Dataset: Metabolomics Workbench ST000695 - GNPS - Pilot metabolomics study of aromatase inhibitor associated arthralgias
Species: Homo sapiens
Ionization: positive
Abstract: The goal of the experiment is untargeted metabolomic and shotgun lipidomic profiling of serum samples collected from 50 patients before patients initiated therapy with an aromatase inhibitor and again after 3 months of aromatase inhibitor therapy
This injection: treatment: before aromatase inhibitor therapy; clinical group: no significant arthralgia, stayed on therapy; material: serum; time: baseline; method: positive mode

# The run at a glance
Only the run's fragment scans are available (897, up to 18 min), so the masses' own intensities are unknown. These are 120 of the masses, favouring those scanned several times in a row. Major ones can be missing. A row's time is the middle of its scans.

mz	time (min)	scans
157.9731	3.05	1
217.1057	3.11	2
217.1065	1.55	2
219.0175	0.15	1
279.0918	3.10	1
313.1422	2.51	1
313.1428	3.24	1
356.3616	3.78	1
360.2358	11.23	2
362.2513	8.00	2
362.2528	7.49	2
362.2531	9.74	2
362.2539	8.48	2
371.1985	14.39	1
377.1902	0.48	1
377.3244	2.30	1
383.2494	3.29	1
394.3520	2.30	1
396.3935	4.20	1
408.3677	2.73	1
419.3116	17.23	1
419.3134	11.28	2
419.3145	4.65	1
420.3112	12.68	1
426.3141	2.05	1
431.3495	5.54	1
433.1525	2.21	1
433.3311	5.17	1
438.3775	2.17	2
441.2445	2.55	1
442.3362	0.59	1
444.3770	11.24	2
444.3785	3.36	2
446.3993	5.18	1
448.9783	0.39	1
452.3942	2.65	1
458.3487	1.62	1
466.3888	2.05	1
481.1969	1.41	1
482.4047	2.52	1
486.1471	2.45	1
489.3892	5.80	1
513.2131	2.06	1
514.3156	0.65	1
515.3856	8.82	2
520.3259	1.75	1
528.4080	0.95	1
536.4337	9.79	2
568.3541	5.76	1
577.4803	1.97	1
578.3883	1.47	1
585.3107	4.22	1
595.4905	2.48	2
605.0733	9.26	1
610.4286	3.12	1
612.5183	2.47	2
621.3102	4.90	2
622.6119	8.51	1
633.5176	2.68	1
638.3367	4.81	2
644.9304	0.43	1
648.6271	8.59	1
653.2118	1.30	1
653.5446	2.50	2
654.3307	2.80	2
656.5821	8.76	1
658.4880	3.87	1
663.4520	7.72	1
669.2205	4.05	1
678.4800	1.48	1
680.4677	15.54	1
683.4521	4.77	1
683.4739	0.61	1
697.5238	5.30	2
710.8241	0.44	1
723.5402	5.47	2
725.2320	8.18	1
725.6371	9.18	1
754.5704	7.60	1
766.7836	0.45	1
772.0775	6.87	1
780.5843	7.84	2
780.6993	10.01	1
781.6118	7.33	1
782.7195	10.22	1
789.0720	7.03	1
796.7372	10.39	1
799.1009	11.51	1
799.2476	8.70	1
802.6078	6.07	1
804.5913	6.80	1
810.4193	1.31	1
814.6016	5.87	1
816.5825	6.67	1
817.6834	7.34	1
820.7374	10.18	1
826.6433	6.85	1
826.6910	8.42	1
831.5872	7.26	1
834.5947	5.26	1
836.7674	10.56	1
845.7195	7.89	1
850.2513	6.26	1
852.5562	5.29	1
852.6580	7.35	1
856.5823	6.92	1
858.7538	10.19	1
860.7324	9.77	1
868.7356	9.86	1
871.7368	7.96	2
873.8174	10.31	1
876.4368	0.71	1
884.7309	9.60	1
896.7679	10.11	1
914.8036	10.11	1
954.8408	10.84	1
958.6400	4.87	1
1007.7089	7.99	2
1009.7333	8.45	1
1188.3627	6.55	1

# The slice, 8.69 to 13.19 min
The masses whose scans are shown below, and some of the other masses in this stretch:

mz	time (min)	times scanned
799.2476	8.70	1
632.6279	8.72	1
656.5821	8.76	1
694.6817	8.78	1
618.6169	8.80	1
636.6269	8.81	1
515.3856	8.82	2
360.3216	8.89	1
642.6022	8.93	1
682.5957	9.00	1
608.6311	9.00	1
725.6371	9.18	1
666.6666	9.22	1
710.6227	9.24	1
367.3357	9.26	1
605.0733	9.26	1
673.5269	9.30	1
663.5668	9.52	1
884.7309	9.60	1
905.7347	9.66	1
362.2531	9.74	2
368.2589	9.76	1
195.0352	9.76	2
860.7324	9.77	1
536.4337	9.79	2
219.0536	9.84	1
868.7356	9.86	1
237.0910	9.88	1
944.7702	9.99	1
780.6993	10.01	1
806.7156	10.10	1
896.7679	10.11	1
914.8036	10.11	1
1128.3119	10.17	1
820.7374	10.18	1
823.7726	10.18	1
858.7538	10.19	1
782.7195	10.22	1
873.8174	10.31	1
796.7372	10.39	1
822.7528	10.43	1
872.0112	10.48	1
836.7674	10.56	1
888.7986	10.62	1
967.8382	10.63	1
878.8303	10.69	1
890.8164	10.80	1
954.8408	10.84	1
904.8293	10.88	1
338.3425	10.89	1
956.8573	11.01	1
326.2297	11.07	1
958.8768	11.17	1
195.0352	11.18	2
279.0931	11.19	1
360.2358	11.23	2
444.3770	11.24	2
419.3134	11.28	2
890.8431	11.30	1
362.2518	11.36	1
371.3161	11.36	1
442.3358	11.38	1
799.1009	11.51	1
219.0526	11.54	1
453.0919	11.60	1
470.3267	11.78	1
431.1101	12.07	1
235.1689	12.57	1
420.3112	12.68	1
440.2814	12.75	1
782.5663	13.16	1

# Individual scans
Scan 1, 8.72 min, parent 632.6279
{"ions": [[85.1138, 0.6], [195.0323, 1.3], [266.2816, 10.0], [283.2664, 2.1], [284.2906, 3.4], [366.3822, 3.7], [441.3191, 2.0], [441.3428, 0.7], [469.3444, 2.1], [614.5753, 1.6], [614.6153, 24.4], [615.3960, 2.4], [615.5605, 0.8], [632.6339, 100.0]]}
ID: Ion formula probably C42H82NO2+. A better scan would help confirm this.

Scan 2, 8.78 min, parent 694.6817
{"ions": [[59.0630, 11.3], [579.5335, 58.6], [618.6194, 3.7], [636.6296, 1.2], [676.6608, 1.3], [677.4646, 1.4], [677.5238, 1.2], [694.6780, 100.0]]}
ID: Reads as inorganic or metal-containing ion.

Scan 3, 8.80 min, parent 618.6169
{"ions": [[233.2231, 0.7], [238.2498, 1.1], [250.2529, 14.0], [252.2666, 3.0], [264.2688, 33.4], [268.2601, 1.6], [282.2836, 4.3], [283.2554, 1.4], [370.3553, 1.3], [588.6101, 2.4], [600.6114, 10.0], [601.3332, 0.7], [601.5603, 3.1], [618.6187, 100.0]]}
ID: Ion formula C41H80NO2+; adduct and structure open.
Annotated peaks: 618.6187 C41H80NO2+ precursor; 600.6114 C41H78NO+; 588.6101 C40H78NO+; 264.2688 C18H34N+; 250.2529 C17H32N+

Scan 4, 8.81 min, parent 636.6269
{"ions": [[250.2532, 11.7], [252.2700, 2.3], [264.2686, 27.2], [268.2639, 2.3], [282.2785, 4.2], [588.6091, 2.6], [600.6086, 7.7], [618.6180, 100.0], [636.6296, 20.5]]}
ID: Tentatively the lipid Cer 41:1;O2 (C41H81NO3, [M+H]+).
Annotated peaks: 636.6296 C41H82NO3+ precursor; 618.6180 C41H80NO2+; 600.6086 C41H78NO+; 282.2785 C18H36NO+; 264.2686 C18H34N+; 250.2532 C17H32N+

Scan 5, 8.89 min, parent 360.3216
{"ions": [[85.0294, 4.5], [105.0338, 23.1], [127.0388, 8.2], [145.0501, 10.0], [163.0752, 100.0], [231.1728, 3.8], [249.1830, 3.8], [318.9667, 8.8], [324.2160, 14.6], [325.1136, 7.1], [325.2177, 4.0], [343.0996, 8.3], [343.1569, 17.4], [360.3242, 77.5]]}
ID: Ion formula probably C22H43NNaO+. Another ion of the same compound would help confirm this.

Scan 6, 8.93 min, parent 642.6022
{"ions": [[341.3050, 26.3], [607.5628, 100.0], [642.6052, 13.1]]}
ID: Ion formula probably C39H80NO5+.
Annotated peaks: 642.6052 C39H80NO5+ precursor; 607.5628 C39H75O4+; 341.3050 C21H41O3+

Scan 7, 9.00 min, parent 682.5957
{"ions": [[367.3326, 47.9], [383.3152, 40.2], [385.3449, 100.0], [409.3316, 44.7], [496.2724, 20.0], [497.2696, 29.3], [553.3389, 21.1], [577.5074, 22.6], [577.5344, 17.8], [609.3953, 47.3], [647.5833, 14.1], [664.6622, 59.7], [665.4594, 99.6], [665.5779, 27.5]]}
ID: Ion formula C41H80NO6+; adduct and structure open. A better scan would help confirm this.

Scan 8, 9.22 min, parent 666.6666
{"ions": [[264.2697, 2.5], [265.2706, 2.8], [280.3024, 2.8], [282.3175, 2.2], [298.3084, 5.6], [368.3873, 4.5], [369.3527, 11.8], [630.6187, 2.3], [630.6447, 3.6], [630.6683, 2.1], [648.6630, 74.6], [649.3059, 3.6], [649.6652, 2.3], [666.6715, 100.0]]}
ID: Ion formula probably C43H86NO3+. What was isolated is the M+2 isotope of that ion.

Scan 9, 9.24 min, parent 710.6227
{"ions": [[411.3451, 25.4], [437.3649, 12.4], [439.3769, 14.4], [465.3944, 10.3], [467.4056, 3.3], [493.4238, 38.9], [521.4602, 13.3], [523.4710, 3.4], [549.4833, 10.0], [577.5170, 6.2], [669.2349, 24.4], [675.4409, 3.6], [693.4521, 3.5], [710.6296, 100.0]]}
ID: Ion formula probably C43H84NO6+.
Annotated peaks: 710.6296 C43H84NO6+ precursor; 577.5170 C37H69O4+; 523.4710 C33H63O4+; 521.4602 C33H61O4+; 493.4238 C31H57O4+; 465.3944 C29H53O4+; 439.3769 C27H51O4+; 437.3649 C27H49O4+; 411.3451 C25H47O4+

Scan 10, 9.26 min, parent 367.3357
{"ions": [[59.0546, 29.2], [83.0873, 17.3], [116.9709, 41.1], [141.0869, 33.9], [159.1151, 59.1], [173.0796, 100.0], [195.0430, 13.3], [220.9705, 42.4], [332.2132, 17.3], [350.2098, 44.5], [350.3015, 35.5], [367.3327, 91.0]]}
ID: Ion formula C27H43+; adduct and structure open. A better scan would help confirm this.

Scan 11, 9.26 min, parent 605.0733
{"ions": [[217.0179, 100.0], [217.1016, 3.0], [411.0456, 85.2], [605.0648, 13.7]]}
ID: Tentative formulas, best first: C24H22NaO17+, score 0.25; C19H26O20P+, score 0.15. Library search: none.

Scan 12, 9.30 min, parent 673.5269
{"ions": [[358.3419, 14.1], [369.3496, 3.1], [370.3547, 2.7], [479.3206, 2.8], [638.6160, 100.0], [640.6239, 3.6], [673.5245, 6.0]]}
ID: Reads as inorganic or metal-containing ion.

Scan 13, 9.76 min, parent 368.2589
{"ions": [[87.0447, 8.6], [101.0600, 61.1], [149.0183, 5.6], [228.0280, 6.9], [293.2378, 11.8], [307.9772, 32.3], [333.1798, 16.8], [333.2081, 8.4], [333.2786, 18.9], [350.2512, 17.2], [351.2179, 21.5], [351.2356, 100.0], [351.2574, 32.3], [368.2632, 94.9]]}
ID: Mass differences fit H2O to 350.2512. By mass alone: 87.0447 C4H7O2+. Formula: undetermined. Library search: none.

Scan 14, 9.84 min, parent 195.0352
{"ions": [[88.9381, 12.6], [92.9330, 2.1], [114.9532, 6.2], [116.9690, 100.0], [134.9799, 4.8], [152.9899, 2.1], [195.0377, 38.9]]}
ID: Reads as inorganic or metal-containing ion.

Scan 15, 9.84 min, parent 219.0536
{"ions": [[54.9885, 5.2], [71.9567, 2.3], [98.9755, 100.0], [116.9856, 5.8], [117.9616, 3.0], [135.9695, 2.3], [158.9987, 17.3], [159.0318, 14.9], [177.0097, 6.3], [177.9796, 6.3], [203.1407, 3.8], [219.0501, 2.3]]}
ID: Reads as metal adduct ion.

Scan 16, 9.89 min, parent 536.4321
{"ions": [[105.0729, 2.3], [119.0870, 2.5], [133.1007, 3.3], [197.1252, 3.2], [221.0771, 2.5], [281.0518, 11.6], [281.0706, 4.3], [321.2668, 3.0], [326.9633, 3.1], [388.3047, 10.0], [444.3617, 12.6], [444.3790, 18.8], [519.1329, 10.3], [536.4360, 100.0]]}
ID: By mass alone: 133.1007 C10H13+. Formula: undetermined. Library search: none.

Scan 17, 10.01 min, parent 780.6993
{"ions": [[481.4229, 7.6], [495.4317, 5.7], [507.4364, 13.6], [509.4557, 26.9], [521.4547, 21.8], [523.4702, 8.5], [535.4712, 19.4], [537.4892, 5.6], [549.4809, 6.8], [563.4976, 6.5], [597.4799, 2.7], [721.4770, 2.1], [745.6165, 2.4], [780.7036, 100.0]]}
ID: Ion formula C48H94NO6+; adduct and structure open.
Annotated peaks: 780.7036 C48H94NO6+ precursor; 537.4892 C34H65O4+; 535.4712 C34H63O4+; 523.4702 C33H63O4+; 521.4547 C33H61O4+; 509.4557 C32H61O4+; 481.4229 C30H57O4+

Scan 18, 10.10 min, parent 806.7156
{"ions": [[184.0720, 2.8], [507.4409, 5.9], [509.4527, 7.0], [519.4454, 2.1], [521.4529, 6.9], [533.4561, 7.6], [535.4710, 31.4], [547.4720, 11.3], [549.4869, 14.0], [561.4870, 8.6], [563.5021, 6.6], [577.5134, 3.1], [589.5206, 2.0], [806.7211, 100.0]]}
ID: Ion C50H96NO6+, likely [M+NH4]+ of C50H92O6; structure open.
Annotated peaks: 806.7211 C50H96NO6+ precursor; 589.5206 C38H69O4+; 563.5021 C36H67O4+; 561.4870 C36H65O4+; 549.4869 C35H65O4+; 547.4720 C35H63O4+; 535.4710 C34H63O4+; 533.4561 C34H61O4+; 507.4409 C32H59O4+

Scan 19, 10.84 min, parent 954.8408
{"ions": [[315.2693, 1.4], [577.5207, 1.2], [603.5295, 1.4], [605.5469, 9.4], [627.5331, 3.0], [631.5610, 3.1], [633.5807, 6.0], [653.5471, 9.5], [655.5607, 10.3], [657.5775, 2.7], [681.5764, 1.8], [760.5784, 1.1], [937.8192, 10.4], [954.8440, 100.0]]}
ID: triacylglycerol; TG 58:5; C61H108O6; [M+NH4]+.
Annotated peaks: 954.8440 C61H112NO6+ precursor; 937.8192 C61H109O6+; 653.5471 C43H73O4+; 633.5807 C41H77O4+; 627.5331 C41H71O4+; 577.5207 C37H69O4+; 315.2693 C22H35O+

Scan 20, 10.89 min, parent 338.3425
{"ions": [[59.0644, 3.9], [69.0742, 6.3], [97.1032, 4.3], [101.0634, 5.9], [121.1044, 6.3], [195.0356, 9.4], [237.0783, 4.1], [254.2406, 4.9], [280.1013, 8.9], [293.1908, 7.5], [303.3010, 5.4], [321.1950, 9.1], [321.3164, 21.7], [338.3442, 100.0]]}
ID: Ion formula C22H44NO+; adduct and structure open. A better scan would help confirm this.

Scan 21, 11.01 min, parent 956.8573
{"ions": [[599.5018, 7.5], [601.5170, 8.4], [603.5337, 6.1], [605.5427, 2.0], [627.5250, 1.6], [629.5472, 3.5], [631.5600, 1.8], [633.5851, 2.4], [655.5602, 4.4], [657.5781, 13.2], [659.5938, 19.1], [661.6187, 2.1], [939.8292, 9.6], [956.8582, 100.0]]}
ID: Ion formula C61H114NO6+; adduct and structure open.
Annotated peaks: 956.8582 C61H114NO6+ precursor; 659.5938 C43H79O4+; 657.5781 C43H77O4+; 633.5851 C41H77O4+; 629.5472 C41H73O4+; 603.5337 C39H71O4+; 601.5170 C39H69O4+; 599.5018 C39H67O4+

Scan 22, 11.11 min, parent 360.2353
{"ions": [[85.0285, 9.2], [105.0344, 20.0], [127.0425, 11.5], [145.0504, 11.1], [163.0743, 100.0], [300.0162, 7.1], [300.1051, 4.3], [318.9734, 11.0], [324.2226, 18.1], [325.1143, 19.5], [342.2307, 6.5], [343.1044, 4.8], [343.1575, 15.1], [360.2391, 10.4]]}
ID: Ion formula probably C18H34NO6+. This spectrum alone may not be enough to confirm it.

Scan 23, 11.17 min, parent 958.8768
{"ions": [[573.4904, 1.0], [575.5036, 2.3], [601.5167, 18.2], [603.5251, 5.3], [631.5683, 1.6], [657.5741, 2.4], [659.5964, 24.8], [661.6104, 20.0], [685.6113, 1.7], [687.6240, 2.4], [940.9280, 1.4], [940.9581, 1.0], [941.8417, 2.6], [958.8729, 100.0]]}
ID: Precursor ion composition C61H116NO6+; no structure assigned.
Annotated peaks: 958.8729 C61H116NO6+ precursor; 685.6113 C45H81O4+; 661.6104 C43H81O4+; 659.5964 C43H79O4+; 631.5683 C41H75O4+; 603.5251 C38H69NO4+•; 601.5167 C39H69O4+; 575.5036 C37H67O4+; 573.4904 C37H65O4+

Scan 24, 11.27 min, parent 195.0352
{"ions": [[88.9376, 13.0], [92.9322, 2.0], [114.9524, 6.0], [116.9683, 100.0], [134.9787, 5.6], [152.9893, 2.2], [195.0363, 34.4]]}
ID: Reads as inorganic or metal-containing ion.

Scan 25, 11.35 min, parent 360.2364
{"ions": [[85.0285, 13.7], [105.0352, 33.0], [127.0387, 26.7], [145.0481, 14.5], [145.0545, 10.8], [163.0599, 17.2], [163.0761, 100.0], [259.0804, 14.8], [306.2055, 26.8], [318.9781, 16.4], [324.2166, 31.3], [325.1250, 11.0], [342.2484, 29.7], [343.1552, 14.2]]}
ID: Mass differences fit 2 H2O to 324.2166, 3 H2O to 306.2055. By mass alone: 85.0285 C4H5O2+. Formula: undetermined. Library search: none.

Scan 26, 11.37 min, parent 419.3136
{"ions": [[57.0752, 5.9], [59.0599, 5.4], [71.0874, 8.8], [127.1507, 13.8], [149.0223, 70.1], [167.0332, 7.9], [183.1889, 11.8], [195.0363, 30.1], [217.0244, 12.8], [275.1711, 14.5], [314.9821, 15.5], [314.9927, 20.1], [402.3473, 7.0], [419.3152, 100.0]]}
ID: Ion formula C26H43O4+; adduct and structure open. A better scan would help confirm this.

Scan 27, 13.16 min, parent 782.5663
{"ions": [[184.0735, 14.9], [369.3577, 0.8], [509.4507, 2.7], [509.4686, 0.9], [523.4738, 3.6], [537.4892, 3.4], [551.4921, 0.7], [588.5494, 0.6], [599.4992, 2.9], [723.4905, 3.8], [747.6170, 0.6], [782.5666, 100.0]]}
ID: Ion formula probably C44H81NO8P+.
Annotated peaks: 782.5666 C44H81NO8P+ precursor; 537.4892 C34H65O4+; 523.4738 C33H63O4+; 184.0735 C5H15NO4P+

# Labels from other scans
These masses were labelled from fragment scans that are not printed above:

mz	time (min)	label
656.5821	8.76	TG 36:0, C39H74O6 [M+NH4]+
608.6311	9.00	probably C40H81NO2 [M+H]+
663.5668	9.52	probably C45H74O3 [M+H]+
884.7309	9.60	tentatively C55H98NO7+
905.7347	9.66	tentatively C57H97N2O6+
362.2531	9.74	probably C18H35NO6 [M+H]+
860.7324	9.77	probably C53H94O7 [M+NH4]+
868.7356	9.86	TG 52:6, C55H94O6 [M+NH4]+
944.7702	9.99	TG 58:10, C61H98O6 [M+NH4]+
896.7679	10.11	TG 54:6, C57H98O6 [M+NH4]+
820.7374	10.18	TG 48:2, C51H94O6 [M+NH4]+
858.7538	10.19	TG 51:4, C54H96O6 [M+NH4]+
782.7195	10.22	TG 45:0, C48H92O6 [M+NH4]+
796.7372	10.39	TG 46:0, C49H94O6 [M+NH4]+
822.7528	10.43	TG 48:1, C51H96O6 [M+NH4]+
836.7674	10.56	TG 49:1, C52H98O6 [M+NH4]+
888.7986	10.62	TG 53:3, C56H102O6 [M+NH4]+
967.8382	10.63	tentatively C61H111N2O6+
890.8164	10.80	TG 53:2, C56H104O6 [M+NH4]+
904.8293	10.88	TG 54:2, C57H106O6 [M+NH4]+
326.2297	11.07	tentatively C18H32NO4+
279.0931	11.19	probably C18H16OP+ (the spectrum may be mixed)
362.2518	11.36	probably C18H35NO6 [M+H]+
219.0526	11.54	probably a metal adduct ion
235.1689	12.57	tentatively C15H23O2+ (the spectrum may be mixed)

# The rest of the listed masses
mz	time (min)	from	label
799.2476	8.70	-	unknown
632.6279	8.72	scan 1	tentatively C42H82NO2+
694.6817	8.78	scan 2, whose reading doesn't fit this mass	unknown
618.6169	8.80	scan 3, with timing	probably [M+H-H2O]+ of the molecule that gives 636.6269 (tentatively Cer 41:1;O2)
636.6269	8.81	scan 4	tentatively Cer 41:1;O2, C41H81NO3 [M+H]+
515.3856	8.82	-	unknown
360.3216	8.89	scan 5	tentatively C22H43NNaO+
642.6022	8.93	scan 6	tentatively C39H80NO5+
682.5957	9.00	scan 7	probably C41H80NO6+
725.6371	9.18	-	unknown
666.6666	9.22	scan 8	perhaps an isotope peak of C43H86NO3+
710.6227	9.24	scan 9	tentatively C43H84NO6+
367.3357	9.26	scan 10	probably C27H43+
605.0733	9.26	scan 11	unknown
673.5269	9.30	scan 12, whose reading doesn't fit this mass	unknown
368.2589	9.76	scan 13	unknown
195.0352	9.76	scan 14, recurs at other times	probably an inorganic or metal-containing ion (perhaps background, or a peak's tail)
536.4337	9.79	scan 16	unknown
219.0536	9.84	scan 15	probably a metal adduct ion
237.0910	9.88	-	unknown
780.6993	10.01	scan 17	C48H94NO6+
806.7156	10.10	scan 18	probably C50H92O6 [M+NH4]+
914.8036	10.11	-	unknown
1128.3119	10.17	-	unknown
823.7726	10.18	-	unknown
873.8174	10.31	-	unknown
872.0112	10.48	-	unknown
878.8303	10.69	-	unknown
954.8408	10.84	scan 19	TG 58:5, C61H108O6 [M+NH4]+
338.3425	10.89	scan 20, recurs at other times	probably C22H44NO+ (perhaps background, or a peak's tail)
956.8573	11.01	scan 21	C61H114NO6+
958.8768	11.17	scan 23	C61H116NO6+
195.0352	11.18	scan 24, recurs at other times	probably an inorganic or metal-containing ion (perhaps background, or a peak's tail)
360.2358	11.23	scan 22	tentatively C18H34NO6+
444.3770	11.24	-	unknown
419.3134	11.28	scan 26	probably C26H43O4+
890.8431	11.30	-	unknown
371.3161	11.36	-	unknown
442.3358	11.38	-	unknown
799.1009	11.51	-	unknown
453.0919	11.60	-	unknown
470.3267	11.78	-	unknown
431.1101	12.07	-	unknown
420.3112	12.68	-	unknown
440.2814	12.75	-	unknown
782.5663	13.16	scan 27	tentatively C44H81NO8P+

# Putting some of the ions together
- At 8.81 min, 2 masses probably come from one molecule, tentatively Cer 41:1;O2 (C41H81NO3): 636.6269 [M+H]+ and 618.6169 [M+H-H2O]+.